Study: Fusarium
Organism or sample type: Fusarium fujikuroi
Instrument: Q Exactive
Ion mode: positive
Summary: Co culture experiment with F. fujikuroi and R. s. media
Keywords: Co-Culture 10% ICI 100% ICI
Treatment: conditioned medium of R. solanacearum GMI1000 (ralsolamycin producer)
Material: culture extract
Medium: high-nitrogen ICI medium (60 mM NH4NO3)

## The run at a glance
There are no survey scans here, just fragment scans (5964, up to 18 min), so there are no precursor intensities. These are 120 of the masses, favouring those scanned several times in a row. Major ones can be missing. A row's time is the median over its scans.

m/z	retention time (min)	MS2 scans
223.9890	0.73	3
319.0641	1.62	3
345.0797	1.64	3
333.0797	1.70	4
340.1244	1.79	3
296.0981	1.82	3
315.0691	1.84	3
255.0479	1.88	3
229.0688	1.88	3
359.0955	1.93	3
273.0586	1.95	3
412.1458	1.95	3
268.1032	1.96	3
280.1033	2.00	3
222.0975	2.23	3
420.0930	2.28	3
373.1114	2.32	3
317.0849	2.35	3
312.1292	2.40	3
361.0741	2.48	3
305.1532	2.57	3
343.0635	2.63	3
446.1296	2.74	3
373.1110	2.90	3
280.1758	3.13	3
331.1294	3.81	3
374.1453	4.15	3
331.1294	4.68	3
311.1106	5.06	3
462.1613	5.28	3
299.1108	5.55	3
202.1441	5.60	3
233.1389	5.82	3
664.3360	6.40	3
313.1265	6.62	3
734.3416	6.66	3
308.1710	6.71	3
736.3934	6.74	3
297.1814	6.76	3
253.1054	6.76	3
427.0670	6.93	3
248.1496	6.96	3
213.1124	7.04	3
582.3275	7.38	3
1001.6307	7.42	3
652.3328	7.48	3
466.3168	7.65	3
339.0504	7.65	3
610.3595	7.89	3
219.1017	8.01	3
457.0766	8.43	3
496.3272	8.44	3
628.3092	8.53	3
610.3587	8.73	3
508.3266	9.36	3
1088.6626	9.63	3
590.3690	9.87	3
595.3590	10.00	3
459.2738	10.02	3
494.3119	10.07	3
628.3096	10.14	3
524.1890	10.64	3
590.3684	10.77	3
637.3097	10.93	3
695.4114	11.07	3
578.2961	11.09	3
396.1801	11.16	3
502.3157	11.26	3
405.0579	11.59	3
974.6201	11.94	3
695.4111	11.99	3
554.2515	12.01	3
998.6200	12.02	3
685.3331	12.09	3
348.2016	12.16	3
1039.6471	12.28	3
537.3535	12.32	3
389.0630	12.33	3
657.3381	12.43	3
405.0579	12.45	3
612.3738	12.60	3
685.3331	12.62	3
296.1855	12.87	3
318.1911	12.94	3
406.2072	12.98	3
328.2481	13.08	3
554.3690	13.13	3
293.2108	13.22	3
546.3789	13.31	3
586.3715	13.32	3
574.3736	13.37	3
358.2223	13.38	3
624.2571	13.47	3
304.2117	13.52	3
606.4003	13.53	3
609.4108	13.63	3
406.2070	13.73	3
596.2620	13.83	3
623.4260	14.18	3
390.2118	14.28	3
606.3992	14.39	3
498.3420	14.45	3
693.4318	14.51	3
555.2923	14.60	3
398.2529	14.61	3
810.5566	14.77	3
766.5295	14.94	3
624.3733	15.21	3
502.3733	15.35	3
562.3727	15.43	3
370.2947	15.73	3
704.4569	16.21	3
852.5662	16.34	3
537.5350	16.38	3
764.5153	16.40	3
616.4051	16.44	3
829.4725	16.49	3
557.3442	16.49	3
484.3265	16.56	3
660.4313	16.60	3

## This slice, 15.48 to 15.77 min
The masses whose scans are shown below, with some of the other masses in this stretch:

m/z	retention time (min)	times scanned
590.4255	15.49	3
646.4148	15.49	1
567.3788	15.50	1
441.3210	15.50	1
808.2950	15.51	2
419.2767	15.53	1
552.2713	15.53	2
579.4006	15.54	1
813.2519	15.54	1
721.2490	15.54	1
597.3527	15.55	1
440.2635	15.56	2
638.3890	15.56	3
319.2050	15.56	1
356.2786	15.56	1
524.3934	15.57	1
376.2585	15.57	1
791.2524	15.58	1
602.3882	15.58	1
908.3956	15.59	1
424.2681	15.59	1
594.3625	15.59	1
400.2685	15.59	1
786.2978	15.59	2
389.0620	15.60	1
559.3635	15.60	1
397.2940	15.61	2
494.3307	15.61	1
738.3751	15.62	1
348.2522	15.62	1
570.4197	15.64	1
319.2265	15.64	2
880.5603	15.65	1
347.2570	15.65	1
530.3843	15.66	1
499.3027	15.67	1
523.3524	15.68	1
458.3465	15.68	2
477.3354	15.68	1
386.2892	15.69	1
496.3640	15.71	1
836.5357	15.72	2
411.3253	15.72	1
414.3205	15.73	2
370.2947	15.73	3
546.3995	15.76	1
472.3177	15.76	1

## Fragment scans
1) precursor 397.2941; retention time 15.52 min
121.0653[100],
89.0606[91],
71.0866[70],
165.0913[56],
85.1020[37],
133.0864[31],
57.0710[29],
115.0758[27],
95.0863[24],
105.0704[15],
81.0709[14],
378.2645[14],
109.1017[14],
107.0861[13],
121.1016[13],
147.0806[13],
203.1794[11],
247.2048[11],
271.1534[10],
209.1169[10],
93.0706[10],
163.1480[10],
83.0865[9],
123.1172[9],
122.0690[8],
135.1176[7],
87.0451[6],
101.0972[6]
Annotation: Likely formula C23H40O5 ([M+H]+, ion C23H41O5+).
Structure candidates for C23H40O5 [M+H]+, most likely first:
nonoxynol 4, CCCCCCCCCc1ccc(OCCOCCOCCOCCO)cc1: 0.47
CCCCCCC(C)(C)c1ccc(OCCOCCOCCOCCO)cc1: 0.05
something else: 0.48
Annotated peaks:
57.0710 C4H9+
71.0866 C5H11+
81.0709 C6H9+
83.0865 C6H11+
85.1020 C6H13+
87.0451 C4H7O2+
93.0706 C7H9+
95.0863 C7H11+
101.0972 C6H13O+
105.0704 C8H9+
107.0861 C8H11+
109.1017 C8H13+
115.0758 C6H11O2+
121.0653 C8H9O+
121.1016 C9H13+
123.1172 C9H15+
135.1176 C10H15+
147.0806 C10H11O+
163.1480 C12H19+
165.0913 C10H13O2+
203.1794 C15H23+

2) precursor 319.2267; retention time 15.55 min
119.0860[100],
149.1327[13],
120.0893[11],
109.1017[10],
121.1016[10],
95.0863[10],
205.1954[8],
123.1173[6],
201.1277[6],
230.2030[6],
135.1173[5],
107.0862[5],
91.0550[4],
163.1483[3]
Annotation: The ion is C20H31O3+.
Structure candidates for C20H30O3 [M+H]+, most likely first:
Aframodial, CC1(C)CCCC2(C)C1CCC1(CO1)C2CC=C(C=O)CC=O: 0.10
CC1(C)CCCC2(C)C1CCC1(C)OC3OC(=O)C=C3CCC12: 0.03
something else: 0.87
Annotated peaks:
91.0550 C7H7+
95.0863 C7H11+
107.0862 C8H11+
109.1017 C8H13+
119.0860 C9H11+
121.1016 C9H13+
123.1173 C9H15+
135.1173 C10H15+
149.1327 C11H17+
201.1277 C14H17O+
205.1954 C15H25+

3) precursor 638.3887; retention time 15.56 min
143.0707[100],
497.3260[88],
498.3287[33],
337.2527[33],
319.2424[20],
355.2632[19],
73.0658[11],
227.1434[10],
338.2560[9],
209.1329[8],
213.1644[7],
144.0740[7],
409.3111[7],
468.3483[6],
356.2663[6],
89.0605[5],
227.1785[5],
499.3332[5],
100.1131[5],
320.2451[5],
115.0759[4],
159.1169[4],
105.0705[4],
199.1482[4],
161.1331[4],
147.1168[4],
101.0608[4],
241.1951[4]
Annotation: Best ion formula, uncertain: C34H56NO10+. This ion alone may not settle the call.
Annotated peaks:
73.0658 C4H9O+
105.0705 C8H9+
115.0759 C6H11O2+
159.1169 C12H15+
209.1329 C16H17+
213.1644 C16H21+
227.1434 C16H19O+
319.2424 C24H31+
337.2527 C24H33O+
355.2632 C24H35O2+
409.3111 C28H41O2+
468.3483 C30H46NO3+
497.3260 C31H45O5+

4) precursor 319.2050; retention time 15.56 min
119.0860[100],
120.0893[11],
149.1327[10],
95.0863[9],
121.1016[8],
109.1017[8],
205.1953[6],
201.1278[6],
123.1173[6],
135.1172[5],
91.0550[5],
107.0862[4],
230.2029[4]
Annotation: Best ion formula, uncertain: C23H27O+.
Annotated peaks:
91.0550 C7H7+
95.0863 C7H11+
107.0862 C8H11+
109.1017 C8H13+
119.0860 C9H11+
121.1016 C9H13+
123.1173 C9H15+
135.1172 C10H15+
149.1327 C11H17+
201.1278 C14H17O+

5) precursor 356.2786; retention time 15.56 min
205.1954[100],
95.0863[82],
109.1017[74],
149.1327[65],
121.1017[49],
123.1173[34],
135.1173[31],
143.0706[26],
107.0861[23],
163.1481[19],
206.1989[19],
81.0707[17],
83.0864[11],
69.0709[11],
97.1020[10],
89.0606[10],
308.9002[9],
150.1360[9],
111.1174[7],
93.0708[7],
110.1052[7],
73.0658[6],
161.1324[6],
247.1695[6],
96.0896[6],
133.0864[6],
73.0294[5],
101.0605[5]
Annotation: Likely formula C20H34O4 ([M+NH4]+, ion C20H38NO4+). Class: Prenol lipids.
Annotated peaks:
69.0709 C5H9+
73.0294 C3H5O2+
73.0658 C4H9O+
81.0707 C6H9+
83.0864 C6H11+
93.0708 C7H9+
95.0863 C7H11+
97.1020 C7H13+
101.0605 C5H9O2+
107.0861 C8H11+
109.1017 C8H13+
111.1174 C8H15+
121.1017 C9H13+
123.1173 C9H15+
135.1173 C10H15+
149.1327 C11H17+
161.1324 C12H17+
163.1481 C12H19+
205.1954 C15H25+

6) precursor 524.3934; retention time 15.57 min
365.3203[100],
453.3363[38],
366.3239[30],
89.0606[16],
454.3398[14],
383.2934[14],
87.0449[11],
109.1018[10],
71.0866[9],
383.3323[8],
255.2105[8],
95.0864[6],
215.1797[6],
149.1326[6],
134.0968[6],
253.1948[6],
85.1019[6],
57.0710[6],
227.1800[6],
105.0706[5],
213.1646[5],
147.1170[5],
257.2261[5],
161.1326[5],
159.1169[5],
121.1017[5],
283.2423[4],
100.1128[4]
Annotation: Likely formula C30H50O6 ([M+NH4]+, ion C30H54NO6+).
Annotated peaks:
57.0710 C4H9+
71.0866 C5H11+
85.1019 C6H13+
87.0449 C4H7O2+
95.0864 C7H11+
105.0706 C8H9+
109.1018 C8H13+
121.1017 C9H13+
147.1170 C11H15+
149.1326 C11H17+
159.1169 C12H15+
161.1326 C12H17+
213.1646 C16H21+
215.1797 C16H23+
227.1800 C17H23+
283.2423 C21H31+
365.3203 C27H41+
383.3323 C27H43O+
453.3363 C30H45O3+

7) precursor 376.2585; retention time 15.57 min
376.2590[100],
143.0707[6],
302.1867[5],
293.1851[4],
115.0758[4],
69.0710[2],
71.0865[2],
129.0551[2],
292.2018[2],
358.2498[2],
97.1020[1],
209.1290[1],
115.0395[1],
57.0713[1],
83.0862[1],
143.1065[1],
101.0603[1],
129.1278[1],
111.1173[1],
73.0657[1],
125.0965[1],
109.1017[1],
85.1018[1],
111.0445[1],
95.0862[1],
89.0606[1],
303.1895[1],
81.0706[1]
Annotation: Likely formula C21H33N3O3 ([M+H]+, ion C21H34N3O3+).
Structure candidates for C21H33N3O3 [M+H]+, most likely first:
CC(C)(C)C(=O)Nc1cc(NC(=O)C(C)(C)C)cc(NC(=O)C(C)(C)C)c1: 0.21
N-[3,5-bis(2-methylbutanoylamino)phenyl]-2-methylbutanamide, CCC(C)C(=O)Nc1cc(NC(=O)C(C)CC)cc(NC(=O)C(C)CC)c1: 0.04
CC(C)CC(=O)Nc1cc(NC(=O)C(C)(C)C)cc(NC(=O)C(C)(C)C)c1: 0.03
something else: 0.72
Annotated peaks:
69.0710 C5H9+
71.0865 C5H11+
73.0657 C4H9O+
81.0706 C6H9+
83.0862 C6H11+
85.1018 C6H13+
95.0862 C7H11+
97.1020 C7H13+
101.0603 C5H9O2+
109.1017 C8H13+
111.0445 C6H7O2+
111.1173 C8H15+
115.0395 C5H7O3+
115.0758 C6H11O2+
125.0965 C8H13O+
129.0551 C6H9O3+
129.1278 C8H17O+
143.1065 C8H15O2+
209.1290 C11H17N2O2+
292.2018 C16H26N3O2+
302.1867 C17H24N3O2+
358.2498 C21H32N3O2+
376.2590 C21H34N3O3+ precursor

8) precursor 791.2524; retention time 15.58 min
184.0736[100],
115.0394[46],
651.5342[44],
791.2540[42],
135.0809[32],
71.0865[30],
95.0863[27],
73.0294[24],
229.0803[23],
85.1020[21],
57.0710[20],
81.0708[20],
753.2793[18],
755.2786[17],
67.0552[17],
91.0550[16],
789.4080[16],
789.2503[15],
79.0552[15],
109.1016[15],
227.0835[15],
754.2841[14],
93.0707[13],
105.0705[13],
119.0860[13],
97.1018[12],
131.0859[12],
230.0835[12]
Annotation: Precursor loses HCl to 755.2786. Small ions: 135.0809 C9H11O+, 131.0859 C10H11+, 119.0860 C9H11+, 115.0394 C5H7O3+, 109.1016 C8H13+, 105.0705 C8H9+, 97.1018 C7H13+, 95.0863 C7H11+, 93.0707 C7H9+, 91.0550 C7H7+, 85.1020 C6H13+, 81.0708 C6H9+, 79.0552 C6H7+. Possible markers: 91.0550 (benzyl or tropylium).

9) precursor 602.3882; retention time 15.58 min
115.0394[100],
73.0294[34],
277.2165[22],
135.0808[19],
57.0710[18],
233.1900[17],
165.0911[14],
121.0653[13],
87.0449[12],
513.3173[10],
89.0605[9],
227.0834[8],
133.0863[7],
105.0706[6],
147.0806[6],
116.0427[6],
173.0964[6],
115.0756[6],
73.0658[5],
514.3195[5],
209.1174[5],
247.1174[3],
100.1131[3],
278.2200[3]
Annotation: Small ions: 135.0808 C9H11O+, 133.0863 C6H13O3+, 121.0653 C8H9O+, 115.0756 C6H11O2+, 115.0394 C5H7O3+, 105.0706 C8H9+, 89.0605 C4H9O2+, 87.0449 C4H7O2+.

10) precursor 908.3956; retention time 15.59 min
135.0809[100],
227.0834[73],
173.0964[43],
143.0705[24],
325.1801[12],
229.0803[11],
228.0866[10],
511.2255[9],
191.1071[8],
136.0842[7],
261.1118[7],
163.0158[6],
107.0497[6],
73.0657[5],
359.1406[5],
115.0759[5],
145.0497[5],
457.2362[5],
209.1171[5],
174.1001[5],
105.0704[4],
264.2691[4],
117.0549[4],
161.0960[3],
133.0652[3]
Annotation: Small ions: 135.0809 C9H11O+, 115.0759 C6H11O2+, 107.0497 C7H7O+, 73.0657 C4H9O+.

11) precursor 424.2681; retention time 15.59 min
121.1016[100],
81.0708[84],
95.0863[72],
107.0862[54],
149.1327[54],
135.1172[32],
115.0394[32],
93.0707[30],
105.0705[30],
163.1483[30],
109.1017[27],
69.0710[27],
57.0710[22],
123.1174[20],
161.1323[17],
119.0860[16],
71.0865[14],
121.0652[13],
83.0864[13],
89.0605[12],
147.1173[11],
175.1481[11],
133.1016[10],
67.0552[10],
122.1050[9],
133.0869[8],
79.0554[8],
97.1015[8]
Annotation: Best ion formula, uncertain: C23H38NO6+.
Annotated peaks:
57.0710 C4H9+
67.0552 C5H7+
69.0710 C5H9+
71.0865 C5H11+
79.0554 C6H7+
81.0708 C6H9+
83.0864 C6H11+
93.0707 C7H9+
95.0863 C7H11+
97.1015 C7H13+
105.0705 C8H9+
107.0862 C8H11+
109.1017 C8H13+
115.0394 C5H7O3+
119.0860 C9H11+
121.0652 C8H9O+
121.1016 C9H13+
123.1174 C9H15+
133.1016 C10H13+
135.1172 C10H15+
147.1173 C11H15+
149.1327 C11H17+
161.1323 C12H17+
163.1483 C12H19+
175.1481 C13H19+

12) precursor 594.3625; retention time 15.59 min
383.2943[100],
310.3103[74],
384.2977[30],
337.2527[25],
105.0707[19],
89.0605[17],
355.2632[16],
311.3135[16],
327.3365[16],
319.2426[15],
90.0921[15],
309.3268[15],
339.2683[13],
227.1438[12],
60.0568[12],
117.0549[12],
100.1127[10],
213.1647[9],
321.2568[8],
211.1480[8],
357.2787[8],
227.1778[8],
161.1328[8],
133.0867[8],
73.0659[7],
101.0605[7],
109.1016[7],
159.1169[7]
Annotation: Small ions: 161.1328 C12H17+, 159.1169 C12H15+, 133.0867 C6H13O3+, 117.0549 C5H9O3+, 109.1016 C8H13+, 105.0707 C8H9+, 101.0605 C5H9O2+, 100.1127 C6H14N+, 90.0921 C4H12NO+, 89.0605 C4H9O2+. Possible markers: 89.0605 (polyethylene glycol unit).

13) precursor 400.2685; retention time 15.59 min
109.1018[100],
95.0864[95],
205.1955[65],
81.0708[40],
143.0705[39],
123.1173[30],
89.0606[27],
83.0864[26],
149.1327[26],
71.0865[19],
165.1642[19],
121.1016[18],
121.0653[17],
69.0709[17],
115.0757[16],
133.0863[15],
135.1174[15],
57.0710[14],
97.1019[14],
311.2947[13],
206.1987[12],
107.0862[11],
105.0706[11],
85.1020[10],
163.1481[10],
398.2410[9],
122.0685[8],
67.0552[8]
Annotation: Likely formula C21H34O6 ([M+NH4]+, ion C21H38NO6+).
Annotated peaks:
57.0710 C4H9+
67.0552 C5H7+
69.0709 C5H9+
71.0865 C5H11+
81.0708 C6H9+
83.0864 C6H11+
85.1020 C6H13+
95.0864 C7H11+
97.1019 C7H13+
105.0706 C8H9+
107.0862 C8H11+
109.1018 C8H13+
115.0757 C6H11O2+
121.0653 C8H9O+
121.1016 C9H13+
123.1173 C9H15+
135.1174 C10H15+
149.1327 C11H17+
163.1481 C12H19+
165.1642 C12H21+
205.1955 C15H25+

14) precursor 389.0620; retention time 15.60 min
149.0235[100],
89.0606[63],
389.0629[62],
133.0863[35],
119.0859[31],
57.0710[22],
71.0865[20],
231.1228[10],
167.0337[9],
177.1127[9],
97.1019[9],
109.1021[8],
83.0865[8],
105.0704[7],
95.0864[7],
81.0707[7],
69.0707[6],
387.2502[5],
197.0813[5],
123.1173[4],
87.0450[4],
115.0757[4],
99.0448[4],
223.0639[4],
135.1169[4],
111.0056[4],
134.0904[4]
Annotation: Small ions: 133.0863 C6H13O3+, 119.0859 C9H11+, 109.1021 C8H13+, 105.0704 C8H9+, 97.1019 C7H13+, 95.0864 C7H11+, 89.0606 C4H9O2+, 83.0865 C6H11+, 81.0707 C6H9+, 69.0707 C5H9+. Possible markers: 133.0863 (polyethylene glycol unit), 89.0606 (polyethylene glycol unit). Tentative formulas, best first: C18H17N2O4S2+, score 0.41; C15H18O10P+, score 0.11.

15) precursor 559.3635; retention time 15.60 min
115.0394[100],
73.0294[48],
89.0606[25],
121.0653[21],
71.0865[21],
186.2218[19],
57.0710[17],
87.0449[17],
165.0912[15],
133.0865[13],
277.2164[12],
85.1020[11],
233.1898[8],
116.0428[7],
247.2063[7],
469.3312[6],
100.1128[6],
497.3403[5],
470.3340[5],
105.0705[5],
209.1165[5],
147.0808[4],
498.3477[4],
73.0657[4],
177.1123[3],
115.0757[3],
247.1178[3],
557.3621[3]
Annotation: Best ion formula, uncertain: C33H51O7+.
Annotated peaks:
57.0710 C4H9+
71.0865 C5H11+
73.0294 C3H5O2+
85.1020 C6H13+
87.0449 C4H7O2+
105.0705 C8H9+
115.0394 C5H7O3+
121.0653 C8H9O+
147.0808 C10H11O+
165.0912 C10H13O2+
233.1898 C16H25O+
247.2063 C17H27O+
277.2164 C18H29O2+
469.3312 C30H45O4+

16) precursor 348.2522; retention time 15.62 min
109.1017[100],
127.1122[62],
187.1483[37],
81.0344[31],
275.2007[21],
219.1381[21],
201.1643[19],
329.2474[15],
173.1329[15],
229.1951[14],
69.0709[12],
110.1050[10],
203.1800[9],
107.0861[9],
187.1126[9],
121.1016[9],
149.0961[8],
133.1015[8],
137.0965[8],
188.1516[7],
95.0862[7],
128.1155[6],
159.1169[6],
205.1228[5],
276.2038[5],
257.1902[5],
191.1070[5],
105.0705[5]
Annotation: Likely formula C21H30O3 ([M+NH4]+, ion C21H34NO3+).
Annotated peaks:
69.0709 C5H9+
81.0344 C5H5O+
95.0862 C7H11+
105.0705 C8H9+
107.0861 C8H11+
109.1017 C8H13+
121.1016 C9H13+
127.1122 C8H15O+
133.1015 C10H13+
137.0965 C9H13O+
149.0961 C10H13O+
159.1169 C12H15+
173.1329 C13H17+
187.1126 C13H15O+
187.1483 C14H19+
191.1070 C12H15O2+
201.1643 C15H21+
203.1800 C15H23+
205.1228 C13H17O2+
219.1381 C14H19O2+
229.1951 C17H25+
257.1902 C18H25O+
275.2007 C18H27O2+

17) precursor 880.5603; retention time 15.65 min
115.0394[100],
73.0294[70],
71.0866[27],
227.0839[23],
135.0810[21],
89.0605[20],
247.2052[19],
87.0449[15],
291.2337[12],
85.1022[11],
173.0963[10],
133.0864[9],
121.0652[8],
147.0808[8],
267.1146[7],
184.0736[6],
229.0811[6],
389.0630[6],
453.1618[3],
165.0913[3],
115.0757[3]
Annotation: Small ions: 135.0810 C9H11O+, 133.0864 C6H13O3+, 121.0652 C8H9O+, 115.0394 C5H7O3+, 89.0605 C4H9O2+, 87.0449 C4H7O2+, 85.1022 C6H13+. Possible markers: 89.0605 (polyethylene glycol unit).

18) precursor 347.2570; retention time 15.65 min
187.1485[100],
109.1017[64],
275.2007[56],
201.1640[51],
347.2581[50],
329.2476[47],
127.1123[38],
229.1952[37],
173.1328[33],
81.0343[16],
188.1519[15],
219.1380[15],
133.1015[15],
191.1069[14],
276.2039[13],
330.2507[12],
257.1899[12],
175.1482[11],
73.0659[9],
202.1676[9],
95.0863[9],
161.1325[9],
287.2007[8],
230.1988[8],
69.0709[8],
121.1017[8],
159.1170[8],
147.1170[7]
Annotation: The ion is C22H35O3+.
Annotated peaks:
69.0709 C5H9+
73.0659 C4H9O+
81.0343 C5H5O+
95.0863 C7H11+
109.1017 C8H13+
121.1017 C9H13+
127.1123 C8H15O+
133.1015 C10H13+
147.1170 C11H15+
159.1170 C12H15+
161.1325 C12H17+
173.1328 C13H17+
175.1482 C13H19+
187.1485 C14H19+
191.1069 C12H15O2+
201.1640 C15H21+
219.1380 C14H19O2+
229.1952 C17H25+
257.1899 C18H25O+
275.2007 C18H27O2+
287.2007 C19H27O2+
329.2476 C22H33O2+
347.2581 C22H35O3+ precursor

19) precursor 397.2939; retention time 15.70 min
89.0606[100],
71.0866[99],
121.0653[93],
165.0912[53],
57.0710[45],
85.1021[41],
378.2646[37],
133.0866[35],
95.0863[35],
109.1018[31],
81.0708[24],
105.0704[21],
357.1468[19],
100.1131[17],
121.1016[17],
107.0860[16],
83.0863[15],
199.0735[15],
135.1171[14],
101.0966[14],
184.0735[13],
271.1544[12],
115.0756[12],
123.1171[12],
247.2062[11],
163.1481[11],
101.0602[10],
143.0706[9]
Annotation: Likely formula C23H40O5 ([M+H]+, ion C23H41O5+).
Structure candidates for C23H40O5 [M+H]+, most likely first:
nonoxynol 4, CCCCCCCCCc1ccc(OCCOCCOCCOCCO)cc1: 0.47
CCCCCCC(C)(C)c1ccc(OCCOCCOCCOCCO)cc1: 0.05
something else: 0.48
Annotated peaks:
57.0710 C4H9+
71.0866 C5H11+
81.0708 C6H9+
83.0863 C6H11+
85.1021 C6H13+
95.0863 C7H11+
101.0602 C5H9O2+
101.0966 C6H13O+
105.0704 C8H9+
107.0860 C8H11+
109.1018 C8H13+
115.0756 C6H11O2+
121.0653 C8H9O+
121.1016 C9H13+
123.1171 C9H15+
135.1171 C10H15+
163.1481 C12H19+
165.0912 C10H13O2+
247.2062 C17H27O+
271.1544 C14H23O5+

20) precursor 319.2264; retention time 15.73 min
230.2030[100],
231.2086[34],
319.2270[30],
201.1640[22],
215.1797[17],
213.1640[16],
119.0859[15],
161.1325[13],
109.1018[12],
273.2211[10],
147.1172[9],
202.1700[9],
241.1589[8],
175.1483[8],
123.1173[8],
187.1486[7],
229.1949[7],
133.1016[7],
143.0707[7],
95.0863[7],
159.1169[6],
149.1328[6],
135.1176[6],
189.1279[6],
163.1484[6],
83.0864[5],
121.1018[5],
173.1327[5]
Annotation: The ion is C20H31O3+.
Annotated peaks:
83.0864 C6H11+
95.0863 C7H11+
109.1018 C8H13+
119.0859 C9H11+
121.1018 C9H13+
123.1173 C9H15+
133.1016 C10H13+
135.1176 C10H15+
147.1172 C11H15+
149.1328 C11H17+
159.1169 C12H15+
161.1325 C12H17+
163.1484 C12H19+
173.1327 C13H17+
175.1483 C13H19+
187.1486 C14H19+
189.1279 C13H17O+
201.1640 C15H21+
213.1640 C16H21+
215.1797 C16H23+
229.1949 C17H25+
230.2030 C17H26+•
241.1589 C17H21O+
273.2211 C19H29O+
319.2270 C20H31O3+ precursor

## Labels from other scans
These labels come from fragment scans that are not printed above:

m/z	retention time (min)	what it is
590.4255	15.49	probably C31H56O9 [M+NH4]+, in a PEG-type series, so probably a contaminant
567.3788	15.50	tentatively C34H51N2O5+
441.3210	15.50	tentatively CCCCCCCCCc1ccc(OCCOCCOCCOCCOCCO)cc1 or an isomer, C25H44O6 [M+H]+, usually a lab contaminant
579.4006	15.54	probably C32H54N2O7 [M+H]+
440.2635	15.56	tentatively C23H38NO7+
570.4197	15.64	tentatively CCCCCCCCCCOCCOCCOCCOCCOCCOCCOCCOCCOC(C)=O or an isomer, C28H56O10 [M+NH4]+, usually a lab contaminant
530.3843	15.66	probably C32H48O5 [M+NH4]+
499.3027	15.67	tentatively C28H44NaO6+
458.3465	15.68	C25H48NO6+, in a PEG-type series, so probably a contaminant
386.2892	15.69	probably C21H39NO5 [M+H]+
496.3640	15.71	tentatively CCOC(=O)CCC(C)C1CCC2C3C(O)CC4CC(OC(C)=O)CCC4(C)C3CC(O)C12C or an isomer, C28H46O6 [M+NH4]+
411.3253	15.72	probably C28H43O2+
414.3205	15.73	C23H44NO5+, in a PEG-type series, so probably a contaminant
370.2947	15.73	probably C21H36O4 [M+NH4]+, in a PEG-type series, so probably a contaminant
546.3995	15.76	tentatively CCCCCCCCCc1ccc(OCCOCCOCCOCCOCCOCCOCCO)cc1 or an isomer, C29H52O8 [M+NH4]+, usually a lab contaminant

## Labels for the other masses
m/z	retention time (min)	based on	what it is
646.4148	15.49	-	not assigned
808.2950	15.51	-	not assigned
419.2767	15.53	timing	probably [M+Na]+ of the molecule that gives 397.2940 (C23H40O5)
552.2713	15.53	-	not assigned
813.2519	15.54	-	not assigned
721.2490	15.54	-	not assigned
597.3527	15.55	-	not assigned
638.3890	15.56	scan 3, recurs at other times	tentatively C34H56NO10+ (perhaps background, or a peak's tail)
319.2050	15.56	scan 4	tentatively C23H27O+
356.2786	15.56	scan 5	probably C20H34O4 [M+NH4]+
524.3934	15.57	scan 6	probably C30H50O6 [M+NH4]+
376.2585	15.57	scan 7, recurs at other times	probably C21H33N3O3 [M+H]+ (perhaps background, or a peak's tail)
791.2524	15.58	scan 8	not assigned
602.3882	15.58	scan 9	not assigned
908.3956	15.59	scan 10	not assigned
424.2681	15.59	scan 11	tentatively C23H38NO6+
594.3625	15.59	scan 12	not assigned
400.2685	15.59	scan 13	probably C21H34O6 [M+NH4]+
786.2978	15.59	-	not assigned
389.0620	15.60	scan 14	not assigned
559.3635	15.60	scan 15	tentatively C33H51O7+
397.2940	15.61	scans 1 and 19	probably C23H40O5 [M+H]+
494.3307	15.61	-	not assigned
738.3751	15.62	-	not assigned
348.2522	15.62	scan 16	probably C21H30O3 [M+NH4]+
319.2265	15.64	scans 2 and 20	C20H31O3+
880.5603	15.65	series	likely a PEG-type polymer or detergent, in a series with steps of C2H4O
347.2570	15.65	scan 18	C22H35O3+
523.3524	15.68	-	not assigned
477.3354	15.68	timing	probably [M+H-2H2O]+ of the molecule that gives 530.3843 (C32H48O5)
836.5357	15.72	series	likely a PEG-type polymer or detergent, in a series with steps of C2H4O
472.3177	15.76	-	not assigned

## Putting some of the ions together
- At 15.61 min, 2 masses probably come from one molecule, C23H40O5: 397.2940 [M+H]+ and 419.2767 [M+Na]+.
- At 15.66 min, 2 masses probably come from one molecule, C32H48O5: 530.3843 [M+NH4]+ and 477.3354 [M+H-2H2O]+.